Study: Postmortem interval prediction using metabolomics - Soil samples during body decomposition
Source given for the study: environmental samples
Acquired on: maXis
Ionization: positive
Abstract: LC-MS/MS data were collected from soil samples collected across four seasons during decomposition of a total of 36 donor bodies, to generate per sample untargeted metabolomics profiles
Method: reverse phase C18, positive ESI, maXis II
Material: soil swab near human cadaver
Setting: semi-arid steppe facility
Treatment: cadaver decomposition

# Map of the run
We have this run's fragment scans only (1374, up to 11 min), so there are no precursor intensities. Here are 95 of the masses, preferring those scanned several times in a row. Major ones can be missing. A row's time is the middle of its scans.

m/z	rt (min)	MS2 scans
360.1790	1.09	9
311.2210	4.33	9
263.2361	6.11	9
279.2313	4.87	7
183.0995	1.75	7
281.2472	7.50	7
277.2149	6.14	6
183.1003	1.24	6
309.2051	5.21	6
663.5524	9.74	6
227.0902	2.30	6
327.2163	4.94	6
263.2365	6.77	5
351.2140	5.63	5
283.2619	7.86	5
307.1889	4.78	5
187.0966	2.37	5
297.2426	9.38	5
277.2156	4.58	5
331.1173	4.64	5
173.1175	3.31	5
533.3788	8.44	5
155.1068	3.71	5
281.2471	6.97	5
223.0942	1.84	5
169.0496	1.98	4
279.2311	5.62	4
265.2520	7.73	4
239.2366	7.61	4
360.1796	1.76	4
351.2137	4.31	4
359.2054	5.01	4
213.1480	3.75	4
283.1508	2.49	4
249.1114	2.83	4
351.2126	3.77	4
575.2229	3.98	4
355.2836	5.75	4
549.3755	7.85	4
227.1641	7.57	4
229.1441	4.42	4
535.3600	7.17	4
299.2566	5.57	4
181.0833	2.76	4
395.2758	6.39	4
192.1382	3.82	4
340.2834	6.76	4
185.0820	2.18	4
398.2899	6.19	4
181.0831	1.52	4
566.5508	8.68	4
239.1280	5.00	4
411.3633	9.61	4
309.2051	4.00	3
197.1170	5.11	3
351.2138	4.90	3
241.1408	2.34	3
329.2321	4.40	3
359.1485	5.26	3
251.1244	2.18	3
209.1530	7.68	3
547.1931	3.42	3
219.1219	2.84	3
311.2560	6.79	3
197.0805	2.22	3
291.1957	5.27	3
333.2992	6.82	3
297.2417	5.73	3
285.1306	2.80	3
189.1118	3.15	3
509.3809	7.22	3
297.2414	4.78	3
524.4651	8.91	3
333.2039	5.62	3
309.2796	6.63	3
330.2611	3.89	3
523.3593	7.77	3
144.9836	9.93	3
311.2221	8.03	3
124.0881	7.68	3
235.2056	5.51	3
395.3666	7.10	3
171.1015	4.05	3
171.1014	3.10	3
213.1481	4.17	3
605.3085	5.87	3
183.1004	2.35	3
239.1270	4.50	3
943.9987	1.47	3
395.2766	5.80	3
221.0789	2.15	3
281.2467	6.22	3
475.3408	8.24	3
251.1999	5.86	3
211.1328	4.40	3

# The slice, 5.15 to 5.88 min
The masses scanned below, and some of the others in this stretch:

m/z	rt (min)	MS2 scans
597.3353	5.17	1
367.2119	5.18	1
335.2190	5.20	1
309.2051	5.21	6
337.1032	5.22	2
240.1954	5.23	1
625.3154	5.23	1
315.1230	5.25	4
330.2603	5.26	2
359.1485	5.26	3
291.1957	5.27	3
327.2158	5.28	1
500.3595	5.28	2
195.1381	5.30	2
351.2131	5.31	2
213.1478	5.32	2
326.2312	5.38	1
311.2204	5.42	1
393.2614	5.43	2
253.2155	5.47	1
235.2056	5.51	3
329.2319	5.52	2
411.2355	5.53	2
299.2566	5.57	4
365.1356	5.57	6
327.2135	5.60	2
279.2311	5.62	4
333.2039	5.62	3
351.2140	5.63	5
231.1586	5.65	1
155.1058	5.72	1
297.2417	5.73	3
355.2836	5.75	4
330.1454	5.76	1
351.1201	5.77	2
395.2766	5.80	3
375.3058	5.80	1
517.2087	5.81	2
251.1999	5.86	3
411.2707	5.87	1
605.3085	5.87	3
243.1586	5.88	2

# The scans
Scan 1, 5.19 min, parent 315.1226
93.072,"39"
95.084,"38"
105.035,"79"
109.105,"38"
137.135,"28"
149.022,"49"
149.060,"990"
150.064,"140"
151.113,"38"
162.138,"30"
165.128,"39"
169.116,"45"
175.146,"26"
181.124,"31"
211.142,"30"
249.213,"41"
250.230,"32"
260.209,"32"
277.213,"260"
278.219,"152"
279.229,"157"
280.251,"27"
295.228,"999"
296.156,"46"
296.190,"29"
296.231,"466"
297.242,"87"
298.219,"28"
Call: The ion is C18H19O5+. A better scan would help confirm this. Much of the strong signal is not assigned to this ion.

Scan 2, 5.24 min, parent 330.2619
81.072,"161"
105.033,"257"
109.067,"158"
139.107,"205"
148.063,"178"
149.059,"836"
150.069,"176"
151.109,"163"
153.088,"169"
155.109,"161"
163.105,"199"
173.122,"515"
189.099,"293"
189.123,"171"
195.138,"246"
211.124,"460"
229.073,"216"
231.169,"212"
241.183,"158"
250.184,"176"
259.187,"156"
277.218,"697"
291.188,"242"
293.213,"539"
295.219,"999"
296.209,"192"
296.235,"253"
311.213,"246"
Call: Tentative composition C18H36NO4+. A better scan would help confirm this. Much of the strong signal is not assigned to this ion.

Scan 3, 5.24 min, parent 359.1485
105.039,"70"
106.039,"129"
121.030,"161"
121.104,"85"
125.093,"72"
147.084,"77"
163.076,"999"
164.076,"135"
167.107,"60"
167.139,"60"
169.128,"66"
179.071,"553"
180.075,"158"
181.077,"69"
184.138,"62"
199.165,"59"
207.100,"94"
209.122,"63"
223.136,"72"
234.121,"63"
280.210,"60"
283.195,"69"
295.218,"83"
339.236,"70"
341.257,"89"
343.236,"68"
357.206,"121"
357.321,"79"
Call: Likely formula C20H22O6 ([M+H]+, ion C20H23O6+).
Fragment ions:
- 121.030 = C7H5O2+
- 163.076 = C10H11O2+ (C10H12O4 lost)
- 167.107 = C10H15O2+ (C10H8O4 lost)
- 179.071 = C10H11O3+ (C10H12O3 lost)
- 207.100 = C12H15O3+ (C8H8O3 lost)

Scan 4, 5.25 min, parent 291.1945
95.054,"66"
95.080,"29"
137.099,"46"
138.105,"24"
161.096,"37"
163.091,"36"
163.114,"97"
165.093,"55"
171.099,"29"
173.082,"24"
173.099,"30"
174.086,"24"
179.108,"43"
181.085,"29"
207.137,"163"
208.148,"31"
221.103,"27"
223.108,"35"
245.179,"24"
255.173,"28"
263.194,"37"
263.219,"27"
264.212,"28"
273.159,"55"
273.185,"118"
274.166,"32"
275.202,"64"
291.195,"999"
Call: Tentative composition C18H27O3+.

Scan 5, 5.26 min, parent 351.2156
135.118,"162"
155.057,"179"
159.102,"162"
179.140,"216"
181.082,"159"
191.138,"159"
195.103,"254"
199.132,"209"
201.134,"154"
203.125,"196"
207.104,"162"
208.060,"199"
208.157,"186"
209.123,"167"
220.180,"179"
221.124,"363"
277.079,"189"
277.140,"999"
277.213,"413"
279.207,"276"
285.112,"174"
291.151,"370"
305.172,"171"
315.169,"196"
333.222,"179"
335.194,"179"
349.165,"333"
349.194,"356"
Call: Precursor loses C2H6O to 305.172. Fragments with one fitting formula: 135.118 C10H15+.

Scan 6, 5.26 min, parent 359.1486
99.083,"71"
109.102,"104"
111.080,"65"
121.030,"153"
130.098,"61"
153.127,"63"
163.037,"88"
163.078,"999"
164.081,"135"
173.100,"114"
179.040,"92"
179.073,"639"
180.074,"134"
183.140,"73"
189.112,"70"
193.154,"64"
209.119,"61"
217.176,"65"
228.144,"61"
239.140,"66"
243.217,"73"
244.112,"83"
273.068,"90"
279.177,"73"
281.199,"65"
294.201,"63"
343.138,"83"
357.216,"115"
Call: The ion is C20H23O6+. A better scan would help confirm this. Much of the strong signal is not assigned to this ion.

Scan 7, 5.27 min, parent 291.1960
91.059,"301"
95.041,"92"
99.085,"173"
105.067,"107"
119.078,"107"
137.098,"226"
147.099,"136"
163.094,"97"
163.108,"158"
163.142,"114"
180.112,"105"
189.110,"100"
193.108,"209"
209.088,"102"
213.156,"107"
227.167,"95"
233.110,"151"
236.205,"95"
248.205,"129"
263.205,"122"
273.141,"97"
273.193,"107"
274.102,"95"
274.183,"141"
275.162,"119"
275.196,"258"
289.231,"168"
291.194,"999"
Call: Tentative composition C18H27O3+. A better scan would help confirm this. Much of the strong signal is not assigned to this ion.

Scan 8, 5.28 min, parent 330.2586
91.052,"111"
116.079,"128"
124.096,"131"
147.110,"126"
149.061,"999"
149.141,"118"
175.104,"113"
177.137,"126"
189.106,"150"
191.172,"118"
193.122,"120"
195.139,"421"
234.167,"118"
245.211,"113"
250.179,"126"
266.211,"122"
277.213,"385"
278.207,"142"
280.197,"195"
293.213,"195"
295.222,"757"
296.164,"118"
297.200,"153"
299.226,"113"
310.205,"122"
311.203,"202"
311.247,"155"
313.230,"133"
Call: Tentative composition C18H36NO4+. A better scan would help confirm this. Much of the strong signal is not assigned to this ion.

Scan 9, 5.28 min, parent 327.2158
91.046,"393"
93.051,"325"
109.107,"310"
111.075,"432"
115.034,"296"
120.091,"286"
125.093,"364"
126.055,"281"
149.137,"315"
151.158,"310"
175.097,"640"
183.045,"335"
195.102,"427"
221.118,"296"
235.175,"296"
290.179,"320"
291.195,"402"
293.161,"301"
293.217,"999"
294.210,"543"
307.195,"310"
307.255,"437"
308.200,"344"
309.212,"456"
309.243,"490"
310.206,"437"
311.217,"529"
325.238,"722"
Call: Tentative composition C18H31O5+. Another ion of the same compound would help confirm this. Much of the strong signal is not assigned to this ion.

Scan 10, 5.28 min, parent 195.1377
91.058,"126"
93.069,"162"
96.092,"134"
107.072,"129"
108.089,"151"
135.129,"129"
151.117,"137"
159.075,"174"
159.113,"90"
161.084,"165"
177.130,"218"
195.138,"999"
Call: Tentative composition C12H19O2+.

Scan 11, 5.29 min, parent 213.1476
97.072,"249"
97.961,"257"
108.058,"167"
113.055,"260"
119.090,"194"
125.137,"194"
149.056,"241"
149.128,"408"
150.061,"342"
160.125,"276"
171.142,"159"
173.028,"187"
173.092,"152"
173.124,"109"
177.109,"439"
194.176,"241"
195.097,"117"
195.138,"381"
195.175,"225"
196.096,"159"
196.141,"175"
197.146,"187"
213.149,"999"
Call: The ion is C12H21O3+. A better scan would help confirm this. Much of the strong signal is not assigned to this ion.

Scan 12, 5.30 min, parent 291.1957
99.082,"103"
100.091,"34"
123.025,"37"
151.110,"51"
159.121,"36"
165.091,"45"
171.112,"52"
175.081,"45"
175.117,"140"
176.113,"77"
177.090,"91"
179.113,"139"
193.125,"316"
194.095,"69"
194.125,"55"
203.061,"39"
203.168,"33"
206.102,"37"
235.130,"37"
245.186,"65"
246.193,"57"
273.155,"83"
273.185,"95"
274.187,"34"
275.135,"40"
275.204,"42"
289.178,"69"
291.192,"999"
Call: Tentative composition C18H27O3+.

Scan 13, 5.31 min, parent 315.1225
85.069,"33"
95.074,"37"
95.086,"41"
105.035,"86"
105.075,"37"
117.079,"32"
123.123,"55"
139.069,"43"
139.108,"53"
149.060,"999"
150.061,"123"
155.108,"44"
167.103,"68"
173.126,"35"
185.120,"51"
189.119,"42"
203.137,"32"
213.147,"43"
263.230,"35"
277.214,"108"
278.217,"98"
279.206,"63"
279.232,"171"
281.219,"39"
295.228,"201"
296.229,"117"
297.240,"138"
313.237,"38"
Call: [M+H]+ of C18H18O5; a weak lead is Diethylene glycol dibenzoate, O=C(OCCOCCOC(=O)c1ccccc1)c1ccccc1 or something close to it.
Fragment ions:
- 95.086 = C7H11+
- 105.035 = C7H5O+
- 149.060 = C9H9O2+ (C9H10O3 lost)
Possible structures for C18H18O5 [M+H]+ (probability):
- Diethylene glycol dibenzoate, O=C(OCCOCCOC(=O)c1ccccc1)c1ccccc1 0.43
- none of these 0.57

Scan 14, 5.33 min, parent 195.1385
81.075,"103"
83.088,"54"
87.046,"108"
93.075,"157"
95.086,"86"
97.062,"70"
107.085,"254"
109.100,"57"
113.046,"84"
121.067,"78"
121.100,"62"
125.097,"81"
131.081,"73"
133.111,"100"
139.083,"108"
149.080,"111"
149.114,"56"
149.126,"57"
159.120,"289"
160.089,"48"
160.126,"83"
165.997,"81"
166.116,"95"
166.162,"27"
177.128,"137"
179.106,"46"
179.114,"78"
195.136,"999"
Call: The ion is C12H19O2+. A better scan would help confirm this.

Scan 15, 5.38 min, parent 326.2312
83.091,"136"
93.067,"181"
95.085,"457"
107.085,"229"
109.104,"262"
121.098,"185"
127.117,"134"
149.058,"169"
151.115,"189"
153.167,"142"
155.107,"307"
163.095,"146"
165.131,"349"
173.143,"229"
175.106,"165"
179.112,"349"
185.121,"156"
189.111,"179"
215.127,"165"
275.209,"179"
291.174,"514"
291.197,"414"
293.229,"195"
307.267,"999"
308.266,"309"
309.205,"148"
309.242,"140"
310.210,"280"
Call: Tentative composition C18H32NO4+. Much of the strong signal is not assigned to this ion.

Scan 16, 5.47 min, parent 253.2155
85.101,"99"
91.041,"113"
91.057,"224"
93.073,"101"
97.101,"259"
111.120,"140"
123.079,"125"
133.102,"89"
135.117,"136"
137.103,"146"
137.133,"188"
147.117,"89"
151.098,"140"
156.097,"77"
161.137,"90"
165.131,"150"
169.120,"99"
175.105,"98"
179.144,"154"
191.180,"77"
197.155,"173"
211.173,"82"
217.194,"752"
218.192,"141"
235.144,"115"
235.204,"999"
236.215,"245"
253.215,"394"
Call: The ion is C16H29O2+.
Fragment ions:
- 85.101 = C6H13+ (C10H16O2 lost)
- 97.101 = C7H13+ (C9H16O2 lost)
- 123.079 = C8H11O+ (C8H18O lost)
- 133.102 = C10H13+
- 135.117 = C10H15+ (C6H14O2 lost)
- 137.133 = C10H17+ (C6H12O2 lost)
- 169.120 = C10H17O2+ (C6H12 lost)
- 179.144 = C12H19O+ (C4H10O lost)
- 191.180 = C14H23+ (C2H6O2 lost)
- 197.155 = C12H21O2+ (C4H8 lost)
- 217.194 = C16H25+ (2 H2O lost)
- 235.204 = C16H27O+ (H2O lost)
- 253.215 = C16H29O2+ precursor

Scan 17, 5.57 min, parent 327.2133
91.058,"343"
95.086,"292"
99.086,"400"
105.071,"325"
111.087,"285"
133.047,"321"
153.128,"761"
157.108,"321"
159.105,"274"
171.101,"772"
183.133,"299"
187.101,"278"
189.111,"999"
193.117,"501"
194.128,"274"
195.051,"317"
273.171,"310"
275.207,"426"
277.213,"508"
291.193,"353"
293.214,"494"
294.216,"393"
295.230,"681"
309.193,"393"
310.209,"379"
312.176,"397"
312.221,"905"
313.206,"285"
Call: Precursor loses 2 H2O to 291.193. Fragments with one fitting formula: 95.086 C7H11+.

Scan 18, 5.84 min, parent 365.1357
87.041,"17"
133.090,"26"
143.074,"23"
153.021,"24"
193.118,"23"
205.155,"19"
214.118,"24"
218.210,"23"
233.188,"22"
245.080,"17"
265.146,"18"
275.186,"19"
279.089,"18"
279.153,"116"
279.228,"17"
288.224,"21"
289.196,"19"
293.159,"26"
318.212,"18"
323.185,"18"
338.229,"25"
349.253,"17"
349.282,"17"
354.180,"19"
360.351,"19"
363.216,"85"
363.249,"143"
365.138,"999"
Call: Tentative composition C20H22NaO5+. Another ion of the same compound would help confirm this.

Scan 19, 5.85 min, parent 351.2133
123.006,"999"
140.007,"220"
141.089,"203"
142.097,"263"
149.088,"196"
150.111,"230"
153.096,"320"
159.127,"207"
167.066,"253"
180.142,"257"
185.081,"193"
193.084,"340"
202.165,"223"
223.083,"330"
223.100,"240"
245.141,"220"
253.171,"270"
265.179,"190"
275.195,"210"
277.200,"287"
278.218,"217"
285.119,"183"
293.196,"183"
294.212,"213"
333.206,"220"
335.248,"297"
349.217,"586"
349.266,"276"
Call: Precursor loses H2O to 333.206. Fragments with one fitting formula: 150.111 C6H16NO3+.

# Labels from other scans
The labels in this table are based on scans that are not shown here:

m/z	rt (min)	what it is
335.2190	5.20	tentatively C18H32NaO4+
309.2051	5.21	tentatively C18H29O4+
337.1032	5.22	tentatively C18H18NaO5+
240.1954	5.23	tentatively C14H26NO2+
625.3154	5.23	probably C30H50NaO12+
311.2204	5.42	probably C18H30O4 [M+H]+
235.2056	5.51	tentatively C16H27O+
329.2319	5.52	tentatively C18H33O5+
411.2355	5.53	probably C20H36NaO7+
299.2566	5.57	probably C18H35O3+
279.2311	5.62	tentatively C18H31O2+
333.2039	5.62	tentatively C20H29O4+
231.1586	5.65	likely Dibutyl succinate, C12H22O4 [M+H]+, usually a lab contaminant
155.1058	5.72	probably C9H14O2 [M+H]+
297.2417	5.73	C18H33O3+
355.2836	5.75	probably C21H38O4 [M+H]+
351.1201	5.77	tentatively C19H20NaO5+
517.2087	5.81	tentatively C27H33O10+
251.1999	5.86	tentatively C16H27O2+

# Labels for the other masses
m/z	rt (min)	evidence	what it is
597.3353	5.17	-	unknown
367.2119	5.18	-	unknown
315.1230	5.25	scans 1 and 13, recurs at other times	tentatively Diethylene glycol dibenzoate or an isomer, C18H18O5 [M+H]+, usually a lab contaminant (perhaps background, or a peak's tail)
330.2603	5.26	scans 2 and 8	tentatively C18H36NO4+ (the spectrum may be mixed)
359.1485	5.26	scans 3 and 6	probably C20H22O6 [M+H]+
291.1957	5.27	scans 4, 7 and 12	tentatively C18H27O3+
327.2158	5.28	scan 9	tentatively C18H31O5+ (the spectrum may be mixed)
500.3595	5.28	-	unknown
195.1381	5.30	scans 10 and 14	tentatively C12H19O2+
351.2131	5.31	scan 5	unknown
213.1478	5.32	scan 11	probably C12H21O3+ (the spectrum may be mixed)
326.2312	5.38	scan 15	tentatively C18H32NO4+ (the spectrum may be mixed)
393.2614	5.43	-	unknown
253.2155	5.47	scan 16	C16H29O2+
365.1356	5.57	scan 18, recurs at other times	tentatively C20H22NaO5+ (perhaps background, or a peak's tail)
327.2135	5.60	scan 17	unknown
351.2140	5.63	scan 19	unknown
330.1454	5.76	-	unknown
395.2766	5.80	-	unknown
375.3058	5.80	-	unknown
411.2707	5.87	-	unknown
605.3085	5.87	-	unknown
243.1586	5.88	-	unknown